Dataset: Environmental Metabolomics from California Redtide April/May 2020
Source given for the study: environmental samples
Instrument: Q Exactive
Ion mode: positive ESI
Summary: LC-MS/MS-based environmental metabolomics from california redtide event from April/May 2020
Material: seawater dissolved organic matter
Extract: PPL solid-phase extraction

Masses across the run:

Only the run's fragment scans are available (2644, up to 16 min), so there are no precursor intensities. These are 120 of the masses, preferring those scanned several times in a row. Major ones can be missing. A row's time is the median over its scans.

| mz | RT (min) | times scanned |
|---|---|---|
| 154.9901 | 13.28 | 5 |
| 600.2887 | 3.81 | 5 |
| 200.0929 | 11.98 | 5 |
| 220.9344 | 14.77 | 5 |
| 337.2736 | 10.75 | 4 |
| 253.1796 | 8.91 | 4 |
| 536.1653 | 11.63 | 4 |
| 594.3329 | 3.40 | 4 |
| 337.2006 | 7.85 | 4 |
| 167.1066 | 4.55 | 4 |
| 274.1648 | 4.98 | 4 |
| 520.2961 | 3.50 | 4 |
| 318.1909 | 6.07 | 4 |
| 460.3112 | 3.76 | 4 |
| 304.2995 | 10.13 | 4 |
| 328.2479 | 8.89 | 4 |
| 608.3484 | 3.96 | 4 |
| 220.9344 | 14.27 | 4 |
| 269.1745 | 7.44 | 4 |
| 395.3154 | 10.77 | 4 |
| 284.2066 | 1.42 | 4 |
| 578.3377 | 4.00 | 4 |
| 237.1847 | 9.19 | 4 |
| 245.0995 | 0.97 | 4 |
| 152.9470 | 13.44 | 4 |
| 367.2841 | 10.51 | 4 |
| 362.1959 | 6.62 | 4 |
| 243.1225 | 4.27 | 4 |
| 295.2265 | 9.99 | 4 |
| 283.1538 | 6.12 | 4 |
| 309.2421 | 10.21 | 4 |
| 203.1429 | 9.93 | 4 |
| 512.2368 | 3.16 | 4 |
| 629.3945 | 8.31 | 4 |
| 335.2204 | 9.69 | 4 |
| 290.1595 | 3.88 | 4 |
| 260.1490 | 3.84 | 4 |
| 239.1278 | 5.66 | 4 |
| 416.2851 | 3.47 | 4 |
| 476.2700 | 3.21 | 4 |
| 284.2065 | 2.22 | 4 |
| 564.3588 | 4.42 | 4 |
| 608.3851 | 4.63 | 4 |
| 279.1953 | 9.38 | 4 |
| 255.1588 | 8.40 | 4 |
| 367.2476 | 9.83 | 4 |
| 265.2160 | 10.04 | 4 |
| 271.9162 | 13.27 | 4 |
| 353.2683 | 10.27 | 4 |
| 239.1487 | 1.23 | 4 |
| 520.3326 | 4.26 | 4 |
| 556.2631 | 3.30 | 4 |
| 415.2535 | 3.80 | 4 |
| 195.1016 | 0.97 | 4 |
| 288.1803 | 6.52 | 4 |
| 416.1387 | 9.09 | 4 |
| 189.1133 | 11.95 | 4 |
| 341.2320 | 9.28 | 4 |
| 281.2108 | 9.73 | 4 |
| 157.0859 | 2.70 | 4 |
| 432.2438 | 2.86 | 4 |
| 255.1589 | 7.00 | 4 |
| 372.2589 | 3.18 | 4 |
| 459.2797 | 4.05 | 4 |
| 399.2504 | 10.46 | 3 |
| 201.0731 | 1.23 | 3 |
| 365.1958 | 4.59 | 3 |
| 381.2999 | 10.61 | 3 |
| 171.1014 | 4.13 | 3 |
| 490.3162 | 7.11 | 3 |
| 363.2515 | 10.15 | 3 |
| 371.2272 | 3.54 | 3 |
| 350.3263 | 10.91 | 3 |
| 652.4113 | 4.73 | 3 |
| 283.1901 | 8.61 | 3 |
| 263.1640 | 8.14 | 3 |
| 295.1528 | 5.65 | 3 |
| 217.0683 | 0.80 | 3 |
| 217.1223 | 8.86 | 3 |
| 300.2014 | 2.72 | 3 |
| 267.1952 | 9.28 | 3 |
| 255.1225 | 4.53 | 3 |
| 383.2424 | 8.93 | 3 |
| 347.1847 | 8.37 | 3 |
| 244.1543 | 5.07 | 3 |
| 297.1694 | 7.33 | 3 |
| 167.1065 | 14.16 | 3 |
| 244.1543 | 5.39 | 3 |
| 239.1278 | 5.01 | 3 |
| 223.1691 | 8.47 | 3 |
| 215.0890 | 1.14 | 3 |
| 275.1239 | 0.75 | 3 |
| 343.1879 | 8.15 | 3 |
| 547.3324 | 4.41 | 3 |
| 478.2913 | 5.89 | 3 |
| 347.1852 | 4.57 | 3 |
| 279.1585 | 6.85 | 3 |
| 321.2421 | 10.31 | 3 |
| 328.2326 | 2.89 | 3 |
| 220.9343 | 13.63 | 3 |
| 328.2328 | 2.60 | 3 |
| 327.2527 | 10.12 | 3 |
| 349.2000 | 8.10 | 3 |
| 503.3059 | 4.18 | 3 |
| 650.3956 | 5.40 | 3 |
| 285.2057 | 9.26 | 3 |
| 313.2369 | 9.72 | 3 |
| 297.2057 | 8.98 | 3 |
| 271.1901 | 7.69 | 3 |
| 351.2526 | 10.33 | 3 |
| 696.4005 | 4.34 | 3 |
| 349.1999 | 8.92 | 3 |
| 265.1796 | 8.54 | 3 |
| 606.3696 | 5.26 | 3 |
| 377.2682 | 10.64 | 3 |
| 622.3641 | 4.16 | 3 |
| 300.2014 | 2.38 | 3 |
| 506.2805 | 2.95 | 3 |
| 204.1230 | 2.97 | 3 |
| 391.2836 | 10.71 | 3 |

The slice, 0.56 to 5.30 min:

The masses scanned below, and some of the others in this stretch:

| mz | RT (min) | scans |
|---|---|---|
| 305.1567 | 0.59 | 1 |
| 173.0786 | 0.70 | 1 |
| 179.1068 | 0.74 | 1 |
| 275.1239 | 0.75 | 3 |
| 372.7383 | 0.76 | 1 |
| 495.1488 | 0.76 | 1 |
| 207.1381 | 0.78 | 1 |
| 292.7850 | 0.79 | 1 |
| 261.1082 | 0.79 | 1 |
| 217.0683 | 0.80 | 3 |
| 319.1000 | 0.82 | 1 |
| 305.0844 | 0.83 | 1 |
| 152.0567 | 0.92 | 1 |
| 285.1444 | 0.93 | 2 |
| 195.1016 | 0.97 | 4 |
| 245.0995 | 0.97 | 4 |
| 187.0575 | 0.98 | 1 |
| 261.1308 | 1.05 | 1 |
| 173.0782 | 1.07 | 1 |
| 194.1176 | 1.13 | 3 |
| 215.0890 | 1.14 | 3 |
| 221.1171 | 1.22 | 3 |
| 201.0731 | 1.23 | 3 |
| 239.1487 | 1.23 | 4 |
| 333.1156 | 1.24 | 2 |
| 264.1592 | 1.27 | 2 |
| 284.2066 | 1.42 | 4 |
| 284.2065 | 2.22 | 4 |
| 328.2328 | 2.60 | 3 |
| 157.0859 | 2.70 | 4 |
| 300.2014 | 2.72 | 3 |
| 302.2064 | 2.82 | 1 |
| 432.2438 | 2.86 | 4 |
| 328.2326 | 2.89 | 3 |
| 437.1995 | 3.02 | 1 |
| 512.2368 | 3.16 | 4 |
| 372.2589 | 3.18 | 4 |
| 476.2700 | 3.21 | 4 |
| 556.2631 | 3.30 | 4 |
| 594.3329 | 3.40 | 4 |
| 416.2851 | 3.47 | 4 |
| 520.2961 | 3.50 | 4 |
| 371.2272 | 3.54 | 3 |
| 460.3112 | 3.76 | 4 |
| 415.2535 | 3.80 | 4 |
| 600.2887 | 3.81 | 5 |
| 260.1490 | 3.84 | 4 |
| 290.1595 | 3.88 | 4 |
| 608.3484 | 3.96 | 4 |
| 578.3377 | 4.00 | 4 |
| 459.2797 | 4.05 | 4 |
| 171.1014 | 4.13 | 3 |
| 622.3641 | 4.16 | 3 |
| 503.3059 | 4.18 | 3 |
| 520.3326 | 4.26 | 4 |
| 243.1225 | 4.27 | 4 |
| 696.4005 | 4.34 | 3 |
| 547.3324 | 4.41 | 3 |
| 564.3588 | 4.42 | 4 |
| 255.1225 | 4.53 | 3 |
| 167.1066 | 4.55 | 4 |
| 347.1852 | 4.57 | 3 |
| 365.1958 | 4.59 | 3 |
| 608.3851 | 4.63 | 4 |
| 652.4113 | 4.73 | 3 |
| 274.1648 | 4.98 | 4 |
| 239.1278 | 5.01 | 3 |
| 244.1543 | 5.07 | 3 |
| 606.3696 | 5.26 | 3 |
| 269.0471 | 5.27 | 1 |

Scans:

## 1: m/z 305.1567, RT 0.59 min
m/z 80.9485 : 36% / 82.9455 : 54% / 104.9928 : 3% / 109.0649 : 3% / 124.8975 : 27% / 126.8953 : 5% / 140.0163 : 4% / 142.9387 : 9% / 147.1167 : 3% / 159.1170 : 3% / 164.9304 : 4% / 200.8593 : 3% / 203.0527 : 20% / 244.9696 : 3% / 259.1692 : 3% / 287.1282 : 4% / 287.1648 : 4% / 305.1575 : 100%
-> Fragments with one fitting formula: 159.1170 C12H15+, 109.0649 C7H9O+. Formula: undetermined. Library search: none.

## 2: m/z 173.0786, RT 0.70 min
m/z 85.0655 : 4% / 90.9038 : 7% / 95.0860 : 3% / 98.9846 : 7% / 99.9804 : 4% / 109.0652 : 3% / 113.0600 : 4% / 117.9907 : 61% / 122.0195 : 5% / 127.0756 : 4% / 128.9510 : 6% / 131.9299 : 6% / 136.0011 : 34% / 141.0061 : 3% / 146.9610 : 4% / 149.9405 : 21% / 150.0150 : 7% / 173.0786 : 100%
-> Best ion formula, uncertain: C6H14NaO4+. This scan alone may not settle the call.

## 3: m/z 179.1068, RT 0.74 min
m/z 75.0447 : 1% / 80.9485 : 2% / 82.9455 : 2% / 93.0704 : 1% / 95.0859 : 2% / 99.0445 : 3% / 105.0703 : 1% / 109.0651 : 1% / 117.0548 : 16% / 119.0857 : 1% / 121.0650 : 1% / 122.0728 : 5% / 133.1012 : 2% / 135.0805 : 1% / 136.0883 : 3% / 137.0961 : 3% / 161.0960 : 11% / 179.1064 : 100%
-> Ion C11H15O2+, likely [M+H]+ of C11H14O2; structure open.
Annotated peaks: 179.1064: precursor; 161.0960: C11H13O+; 136.0883: C9H12O+•; 122.0728: C8H10O+•; 121.0650: C8H9O+; 119.0857: C9H11+; 109.0651: C7H9O+; 105.0703: C8H9+; 99.0445: C5H7O2+; 95.0859: C7H11+; 93.0704: C7H9+; 75.0447: C3H7O2+
Chance of each structure for C11H14O2 [M+H]+: CC12CCC(=O)C=C1CCCC2=O, p=0.08; 4,7a-dimethyl-2,3,6,7-tetrahydroindene-1,5-dione, CC1=C2CCC(=O)C2(C)CCC1=O, p=0.04; 5-acetyl-4,6,6-trimethylcyclohexa-2,4-dien-1-one, CC(=O)C1=C(C)C=CC(=O)C1(C)C, p=0.03; other, p=0.85

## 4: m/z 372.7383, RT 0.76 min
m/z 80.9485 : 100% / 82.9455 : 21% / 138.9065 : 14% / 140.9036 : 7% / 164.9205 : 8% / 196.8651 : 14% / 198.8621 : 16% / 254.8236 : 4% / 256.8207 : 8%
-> Reads as inorganic or metal-containing ion.

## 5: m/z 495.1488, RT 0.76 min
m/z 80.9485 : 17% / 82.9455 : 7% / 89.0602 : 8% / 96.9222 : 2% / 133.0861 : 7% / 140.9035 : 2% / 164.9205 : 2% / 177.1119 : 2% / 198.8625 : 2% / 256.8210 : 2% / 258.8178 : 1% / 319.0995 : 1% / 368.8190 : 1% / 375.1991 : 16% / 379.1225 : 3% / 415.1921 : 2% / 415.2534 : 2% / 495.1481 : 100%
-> Fragments with one fitting formula: 89.0602 C4H9O2+. Often a marker: 89.0602 (polyethylene glycol unit); isomers are possible. Formula: undetermined. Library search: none.

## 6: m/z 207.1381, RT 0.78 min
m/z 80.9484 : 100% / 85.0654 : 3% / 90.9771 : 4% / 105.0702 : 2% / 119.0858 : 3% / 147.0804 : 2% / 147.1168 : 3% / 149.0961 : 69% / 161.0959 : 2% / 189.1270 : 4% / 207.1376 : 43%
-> Composition C13H19O2+; not identified further. This scan alone may not settle the call.

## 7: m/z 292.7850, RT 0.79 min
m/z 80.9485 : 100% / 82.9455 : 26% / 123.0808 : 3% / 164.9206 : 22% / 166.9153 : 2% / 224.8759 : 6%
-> Reads as inorganic or metal-containing ion.

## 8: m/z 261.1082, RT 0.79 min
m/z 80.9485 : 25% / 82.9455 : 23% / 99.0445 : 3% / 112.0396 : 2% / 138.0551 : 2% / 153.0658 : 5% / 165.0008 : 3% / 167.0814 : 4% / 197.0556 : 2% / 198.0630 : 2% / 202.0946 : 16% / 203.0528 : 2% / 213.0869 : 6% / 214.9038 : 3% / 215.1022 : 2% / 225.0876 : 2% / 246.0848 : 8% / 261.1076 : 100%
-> Ion C10H17N2O6+, likely [M+H]+ of C10H16N2O6; structure open.

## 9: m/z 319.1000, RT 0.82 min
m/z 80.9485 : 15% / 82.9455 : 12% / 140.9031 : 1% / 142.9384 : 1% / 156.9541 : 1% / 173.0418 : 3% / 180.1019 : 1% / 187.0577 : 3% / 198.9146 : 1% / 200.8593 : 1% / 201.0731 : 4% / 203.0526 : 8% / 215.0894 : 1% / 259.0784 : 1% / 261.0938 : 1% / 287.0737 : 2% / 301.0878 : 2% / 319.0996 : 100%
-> Precursor loses CH4O to 287.0737, C5H8O4 to 187.0577, C6H10O4 to 173.0418. Formula: undetermined. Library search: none.

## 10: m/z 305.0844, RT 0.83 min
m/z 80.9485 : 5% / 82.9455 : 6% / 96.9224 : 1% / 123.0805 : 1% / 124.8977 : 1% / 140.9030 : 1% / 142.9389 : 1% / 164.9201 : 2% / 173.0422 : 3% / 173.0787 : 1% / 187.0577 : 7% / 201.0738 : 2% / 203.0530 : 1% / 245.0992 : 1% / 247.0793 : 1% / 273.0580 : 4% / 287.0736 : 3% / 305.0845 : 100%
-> Best ion formula, uncertain: C10H18NaO9+.
Annotated peaks: 305.0845: precursor; 287.0736: C10H16NaO8+; 273.0580: C9H14NaO8+; 247.0793: C8H16NaO7+; 203.0530: C6H12NaO6+; 201.0738: C7H14NaO5+; 187.0577: C6H12NaO5+; 173.0787: C6H14NaO4+; 173.0422: C5H10NaO5+

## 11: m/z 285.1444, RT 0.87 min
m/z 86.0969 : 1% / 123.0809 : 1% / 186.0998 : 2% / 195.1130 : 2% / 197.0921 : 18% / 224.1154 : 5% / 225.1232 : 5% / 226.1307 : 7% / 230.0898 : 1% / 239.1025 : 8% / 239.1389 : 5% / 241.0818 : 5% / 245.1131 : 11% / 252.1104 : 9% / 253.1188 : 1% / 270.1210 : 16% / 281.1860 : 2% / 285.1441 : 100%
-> Likely Palythene, CC=CNC1=C(OC)C(=NCC(=O)O)CC(O)(CO)C1 (C13H20N2O5, [M+H]+). Class: Carboxylic acids and derivatives.
Annotated peaks: 285.1441: precursor; 270.1210: C12H18N2O5+•; 253.1188: C12H17N2O4+; 252.1104: C12H16N2O4+•; 245.1131: C10H17N2O5+; 241.0818: C10H13N2O5+; 239.1389: C12H19N2O3+; 239.1025: C11H15N2O4+; 225.1232: C11H17N2O3+ from *N=C1CC(O)(CO)CC(NC=CC)=C1OC; 224.1154: C11H16N2O3+•; 197.0921: C9H13N2O3+; 195.1130: C10H15N2O2+; 86.0969: C5H12N+
Chance of each structure for C13H20N2O5 [M+H]+: Palythene, CC=CNC1=C(OC)C(=NCC(=O)O)CC(O)(CO)C1, p=0.73; other, p=0.27

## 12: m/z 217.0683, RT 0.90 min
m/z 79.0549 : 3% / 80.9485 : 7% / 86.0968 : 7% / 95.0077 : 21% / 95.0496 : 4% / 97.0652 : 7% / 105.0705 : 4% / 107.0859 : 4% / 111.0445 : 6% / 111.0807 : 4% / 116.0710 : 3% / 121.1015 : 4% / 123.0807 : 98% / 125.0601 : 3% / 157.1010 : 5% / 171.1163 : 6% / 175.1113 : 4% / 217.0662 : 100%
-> Best ion formula, uncertain: C7H14NaO6+. This scan alone may not settle the call.

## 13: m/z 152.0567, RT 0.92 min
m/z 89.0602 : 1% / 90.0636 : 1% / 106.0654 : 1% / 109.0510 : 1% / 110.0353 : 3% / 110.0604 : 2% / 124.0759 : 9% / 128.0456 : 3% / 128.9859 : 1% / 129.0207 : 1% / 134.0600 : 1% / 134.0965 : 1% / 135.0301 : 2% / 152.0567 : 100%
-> Composition C5H6N5O+; not identified further.

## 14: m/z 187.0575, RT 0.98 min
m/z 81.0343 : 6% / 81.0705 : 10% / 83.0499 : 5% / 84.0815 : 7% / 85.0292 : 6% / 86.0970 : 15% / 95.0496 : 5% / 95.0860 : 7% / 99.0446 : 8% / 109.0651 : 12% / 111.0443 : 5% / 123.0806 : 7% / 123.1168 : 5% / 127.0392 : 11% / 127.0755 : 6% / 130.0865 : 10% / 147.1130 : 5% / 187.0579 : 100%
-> Formula: undetermined. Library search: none.

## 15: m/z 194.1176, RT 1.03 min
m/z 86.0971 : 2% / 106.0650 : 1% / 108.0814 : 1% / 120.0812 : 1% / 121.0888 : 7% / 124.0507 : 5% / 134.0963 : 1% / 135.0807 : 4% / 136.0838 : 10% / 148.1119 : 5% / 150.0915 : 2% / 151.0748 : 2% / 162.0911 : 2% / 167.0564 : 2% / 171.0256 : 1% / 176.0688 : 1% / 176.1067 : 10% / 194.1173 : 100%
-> Ion C11H16NO2+, likely [M+H]+ of C11H15NO2; structure open.
Annotated peaks: 194.1173: precursor; 176.1067: C11H14NO+; 162.0911: C10H12NO+; 151.0748: C9H11O2+; 150.0915: C9H12NO+; 148.1119: C10H14N+; 134.0963: C9H12N+; 120.0812: C8H10N+; 108.0814: C7H10N+; 106.0650: C7H8N+; 86.0971: C5H12N+

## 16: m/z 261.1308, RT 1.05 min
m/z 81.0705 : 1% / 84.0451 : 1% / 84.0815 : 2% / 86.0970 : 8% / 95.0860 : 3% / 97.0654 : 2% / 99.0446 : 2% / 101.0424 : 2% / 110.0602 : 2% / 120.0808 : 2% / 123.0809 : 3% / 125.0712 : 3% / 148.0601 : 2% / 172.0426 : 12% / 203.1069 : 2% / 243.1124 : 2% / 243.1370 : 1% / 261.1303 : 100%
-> Fragments with one fitting formula: 125.0712 C6H9N2O+, 120.0808 C8H10N+, 110.0602 C6H8NO+, 97.0654 C6H9O+, 95.0860 C7H11+, 86.0970 C5H12N+, 81.0705 C6H9+. Often a marker: 120.0808 (phenylalanine immonium), 86.0970 (leucine or isoleucine immonium); isomers are possible. Formula: undetermined. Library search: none.

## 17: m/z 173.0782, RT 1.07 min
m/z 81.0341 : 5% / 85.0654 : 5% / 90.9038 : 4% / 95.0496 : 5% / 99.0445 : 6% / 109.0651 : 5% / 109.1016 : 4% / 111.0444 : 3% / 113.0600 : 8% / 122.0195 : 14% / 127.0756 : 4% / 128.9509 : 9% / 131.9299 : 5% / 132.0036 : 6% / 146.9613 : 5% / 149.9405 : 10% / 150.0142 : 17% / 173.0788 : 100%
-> Best ion formula, uncertain: C6H14NaO4+. This scan alone may not settle the call.

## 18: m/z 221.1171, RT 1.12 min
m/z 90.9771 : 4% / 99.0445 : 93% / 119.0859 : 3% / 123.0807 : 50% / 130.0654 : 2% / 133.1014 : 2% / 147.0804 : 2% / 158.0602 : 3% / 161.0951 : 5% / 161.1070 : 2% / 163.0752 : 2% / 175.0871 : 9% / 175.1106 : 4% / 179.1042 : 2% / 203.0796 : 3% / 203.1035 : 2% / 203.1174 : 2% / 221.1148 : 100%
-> Fragments with one fitting formula: 99.0445 C5H7O2+. Ranked ion formulas (unconfirmed): C13H17O3+, score 0.94. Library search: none.

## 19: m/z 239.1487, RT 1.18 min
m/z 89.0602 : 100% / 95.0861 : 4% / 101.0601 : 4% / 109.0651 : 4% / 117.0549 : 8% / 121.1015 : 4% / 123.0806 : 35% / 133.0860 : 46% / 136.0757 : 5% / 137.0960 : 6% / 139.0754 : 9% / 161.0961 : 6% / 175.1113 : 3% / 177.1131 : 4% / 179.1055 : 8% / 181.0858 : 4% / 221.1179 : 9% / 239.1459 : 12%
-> Tentatively pentaethylene glycol, OCCOCCOCCOCCOCCO (C10H22O6, [M+H]+).
Annotated peaks: 139.0754: C8H11O2+; 117.0549: C5H9O3+; 101.0601: C5H9O2+; 89.0602: C4H9O2+
Chance of each structure for C10H22O6 [M+H]+: pentaethylene glycol, OCCOCCOCCOCCOCCO, p=0.60; other, p=0.40

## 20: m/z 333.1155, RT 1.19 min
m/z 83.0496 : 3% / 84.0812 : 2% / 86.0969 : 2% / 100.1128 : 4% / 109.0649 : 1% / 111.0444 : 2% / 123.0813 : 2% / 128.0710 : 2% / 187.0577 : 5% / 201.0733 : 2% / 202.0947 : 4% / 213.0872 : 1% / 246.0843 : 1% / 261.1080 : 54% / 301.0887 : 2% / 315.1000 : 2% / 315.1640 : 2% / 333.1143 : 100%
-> Fragments with one fitting formula: 100.1128 C6H14N+, 83.0496 C5H7O+. Formula: undetermined. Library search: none.

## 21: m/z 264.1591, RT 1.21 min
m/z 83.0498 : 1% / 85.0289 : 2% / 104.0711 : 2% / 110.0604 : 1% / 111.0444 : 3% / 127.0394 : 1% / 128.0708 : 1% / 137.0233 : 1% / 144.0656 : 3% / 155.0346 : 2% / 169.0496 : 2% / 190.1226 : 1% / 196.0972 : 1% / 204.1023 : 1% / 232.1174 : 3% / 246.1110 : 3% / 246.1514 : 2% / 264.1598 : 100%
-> Ion C15H22NO3+, likely [M+H]+ of C15H21NO3; structure open.
Annotated peaks: 264.1598: precursor; 204.1023: C12H14NO2+; 196.0972: C10H14NO3+; 190.1226: C12H16NO+; 144.0656: C6H10NO3+; 137.0233: C7H5O3+; 128.0708: C6H10NO2+; 127.0394: C6H7O3+; 111.0444: C6H7O2+; 110.0604: C6H8NO+; 104.0711: C4H10NO2+; 85.0289: C4H5O2+; 83.0498: C5H7O+

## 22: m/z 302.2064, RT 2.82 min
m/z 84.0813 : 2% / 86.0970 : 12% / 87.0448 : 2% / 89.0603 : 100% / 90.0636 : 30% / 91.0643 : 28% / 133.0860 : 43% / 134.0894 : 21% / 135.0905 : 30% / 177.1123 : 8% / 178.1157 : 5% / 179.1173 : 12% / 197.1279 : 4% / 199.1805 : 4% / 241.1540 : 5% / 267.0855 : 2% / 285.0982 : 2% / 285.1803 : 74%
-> Best ion formula, uncertain: C14H28N3O4+. This scan alone may not settle the call.

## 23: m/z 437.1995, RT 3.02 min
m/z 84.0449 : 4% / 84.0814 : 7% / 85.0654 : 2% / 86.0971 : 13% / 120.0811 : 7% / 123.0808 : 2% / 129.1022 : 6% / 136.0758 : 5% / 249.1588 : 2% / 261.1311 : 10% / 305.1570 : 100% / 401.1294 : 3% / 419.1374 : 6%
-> Fragments with one fitting formula: 136.0758 C8H10NO+, 129.1022 C6H13N2O+, 120.0811 C8H10N+, 86.0971 C5H12N+, 84.0814 C5H10N+. Formula: undetermined. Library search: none.

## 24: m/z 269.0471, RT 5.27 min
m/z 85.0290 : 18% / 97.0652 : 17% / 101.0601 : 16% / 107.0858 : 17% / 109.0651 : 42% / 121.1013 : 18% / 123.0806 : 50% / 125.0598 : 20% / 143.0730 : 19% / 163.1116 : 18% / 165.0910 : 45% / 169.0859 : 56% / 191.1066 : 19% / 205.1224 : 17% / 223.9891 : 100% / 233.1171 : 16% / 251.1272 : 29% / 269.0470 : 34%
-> Precursor loses C2H7N to 223.9891. Fragments with one fitting formula: 125.0598 C7H9O2+, 109.0651 C7H9O+, 107.0858 C8H11+, 101.0601 C5H9O2+, 97.0652 C6H9O+, 85.0290 C4H5O2+. Formula: undetermined. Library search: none.

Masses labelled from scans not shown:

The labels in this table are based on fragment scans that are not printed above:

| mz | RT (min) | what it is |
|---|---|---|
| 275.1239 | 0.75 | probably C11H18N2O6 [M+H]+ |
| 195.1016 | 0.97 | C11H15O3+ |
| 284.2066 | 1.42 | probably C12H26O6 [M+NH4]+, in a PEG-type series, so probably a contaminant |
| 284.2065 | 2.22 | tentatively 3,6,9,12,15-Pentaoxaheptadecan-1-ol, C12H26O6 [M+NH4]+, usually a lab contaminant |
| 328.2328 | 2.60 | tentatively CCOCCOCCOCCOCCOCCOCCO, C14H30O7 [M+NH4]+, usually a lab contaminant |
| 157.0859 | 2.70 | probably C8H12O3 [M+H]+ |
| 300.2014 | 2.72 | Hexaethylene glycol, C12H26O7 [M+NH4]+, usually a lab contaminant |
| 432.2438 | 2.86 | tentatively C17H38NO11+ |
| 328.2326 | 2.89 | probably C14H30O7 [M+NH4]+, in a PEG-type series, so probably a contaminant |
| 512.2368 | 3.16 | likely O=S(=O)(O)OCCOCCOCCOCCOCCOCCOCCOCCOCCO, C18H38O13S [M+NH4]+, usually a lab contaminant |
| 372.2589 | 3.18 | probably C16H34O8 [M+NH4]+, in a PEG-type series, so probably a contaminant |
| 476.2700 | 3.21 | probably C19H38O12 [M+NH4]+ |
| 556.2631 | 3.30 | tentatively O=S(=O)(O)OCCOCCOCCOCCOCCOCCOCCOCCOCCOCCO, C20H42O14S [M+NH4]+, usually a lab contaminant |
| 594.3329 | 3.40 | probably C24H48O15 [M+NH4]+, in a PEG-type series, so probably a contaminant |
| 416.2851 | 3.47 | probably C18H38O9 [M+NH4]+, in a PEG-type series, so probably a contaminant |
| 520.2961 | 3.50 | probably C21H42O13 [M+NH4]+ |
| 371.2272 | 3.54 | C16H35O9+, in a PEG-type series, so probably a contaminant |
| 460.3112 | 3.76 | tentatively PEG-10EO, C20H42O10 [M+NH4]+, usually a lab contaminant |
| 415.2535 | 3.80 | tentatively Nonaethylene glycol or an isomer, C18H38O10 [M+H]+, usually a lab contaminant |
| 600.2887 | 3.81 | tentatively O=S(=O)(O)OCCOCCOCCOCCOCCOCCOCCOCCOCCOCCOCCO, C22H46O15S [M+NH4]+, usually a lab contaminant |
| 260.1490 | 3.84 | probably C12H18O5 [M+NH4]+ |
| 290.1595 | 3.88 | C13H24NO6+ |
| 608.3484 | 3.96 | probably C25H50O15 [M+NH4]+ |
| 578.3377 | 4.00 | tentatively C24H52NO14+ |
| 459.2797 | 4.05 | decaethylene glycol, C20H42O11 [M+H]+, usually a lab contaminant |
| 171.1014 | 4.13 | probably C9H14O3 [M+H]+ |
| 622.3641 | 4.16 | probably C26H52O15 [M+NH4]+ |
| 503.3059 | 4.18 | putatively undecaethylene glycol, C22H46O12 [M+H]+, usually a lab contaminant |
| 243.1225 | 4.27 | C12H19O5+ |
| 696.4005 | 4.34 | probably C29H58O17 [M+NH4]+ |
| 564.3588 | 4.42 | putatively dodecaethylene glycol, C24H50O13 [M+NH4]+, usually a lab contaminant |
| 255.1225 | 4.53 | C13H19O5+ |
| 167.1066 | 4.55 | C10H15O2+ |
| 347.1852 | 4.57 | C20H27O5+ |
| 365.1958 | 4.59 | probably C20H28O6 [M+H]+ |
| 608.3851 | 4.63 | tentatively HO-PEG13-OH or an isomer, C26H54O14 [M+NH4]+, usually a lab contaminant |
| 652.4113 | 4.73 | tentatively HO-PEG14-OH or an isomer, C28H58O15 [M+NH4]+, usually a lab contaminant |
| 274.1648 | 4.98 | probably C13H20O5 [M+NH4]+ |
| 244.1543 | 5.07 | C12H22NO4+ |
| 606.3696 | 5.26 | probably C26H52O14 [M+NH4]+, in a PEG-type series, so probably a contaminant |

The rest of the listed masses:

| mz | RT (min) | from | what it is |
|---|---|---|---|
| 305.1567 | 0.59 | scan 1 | unassigned |
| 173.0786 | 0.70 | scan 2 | tentatively C6H14NaO4+ |
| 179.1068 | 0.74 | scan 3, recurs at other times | probably C11H14O2 [M+H]+ (perhaps background, or a peak's tail) |
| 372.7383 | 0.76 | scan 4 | probably an inorganic or metal-containing ion |
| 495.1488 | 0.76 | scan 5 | unassigned |
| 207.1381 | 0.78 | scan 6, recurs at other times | probably C13H19O2+ (perhaps background, or a peak's tail) |
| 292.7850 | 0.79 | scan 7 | probably an inorganic or metal-containing ion |
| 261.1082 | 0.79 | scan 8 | probably C10H16N2O6 [M+H]+ |
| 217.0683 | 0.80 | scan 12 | tentatively C7H14NaO6+ |
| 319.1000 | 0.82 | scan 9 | unassigned |
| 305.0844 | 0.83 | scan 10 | tentatively C10H18NaO9+ |
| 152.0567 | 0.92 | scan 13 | probably C5H6N5O+ |
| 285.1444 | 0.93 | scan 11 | likely Palythene, C13H20N2O5 [M+H]+ |
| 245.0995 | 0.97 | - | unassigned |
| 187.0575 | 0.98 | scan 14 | unassigned |
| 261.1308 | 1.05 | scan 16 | unassigned |
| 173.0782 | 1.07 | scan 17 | tentatively C6H14NaO4+ |
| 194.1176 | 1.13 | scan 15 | probably C11H15NO2 [M+H]+ |
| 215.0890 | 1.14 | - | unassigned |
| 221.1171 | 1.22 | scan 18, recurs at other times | unassigned (perhaps background, or a peak's tail) |
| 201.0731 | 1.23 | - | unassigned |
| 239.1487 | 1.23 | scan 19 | tentatively pentaethylene glycol, C10H22O6 [M+H]+, usually a lab contaminant |
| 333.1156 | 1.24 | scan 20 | unassigned |
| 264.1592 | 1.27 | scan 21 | probably C15H21NO3 [M+H]+ |
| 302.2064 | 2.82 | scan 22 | tentatively C14H28N3O4+ |
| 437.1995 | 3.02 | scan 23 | unassigned |
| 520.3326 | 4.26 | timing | probably [M+NH4]+ of the molecule that gives 503.3059 (putatively undecaethylene glycol), usually a lab contaminant |
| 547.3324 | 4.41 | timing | probably [M+H]+ of the molecule that gives 564.3588 (putatively dodecaethylene glycol), usually a lab contaminant |
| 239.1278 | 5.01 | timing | probably [M+H-H2O]+ of the molecule that gives 274.1648 (C13H20O5) |
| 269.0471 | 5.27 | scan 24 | unassigned |

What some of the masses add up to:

- At 4.18 min, 2 masses probably come from one molecule, putatively undecaethylene glycol (C22H46O12), usually a lab contaminant: 503.3059 [M+H]+ and 520.3326 [M+NH4]+.
- At 4.42 min, 2 masses probably come from one molecule, putatively dodecaethylene glycol (C24H50O13), usually a lab contaminant: 564.3588 [M+NH4]+ and 547.3324 [M+H]+.
- At 4.98 min, 2 masses probably come from one molecule, C13H20O5: 274.1648 [M+NH4]+ and 239.1278 [M+H-H2O]+.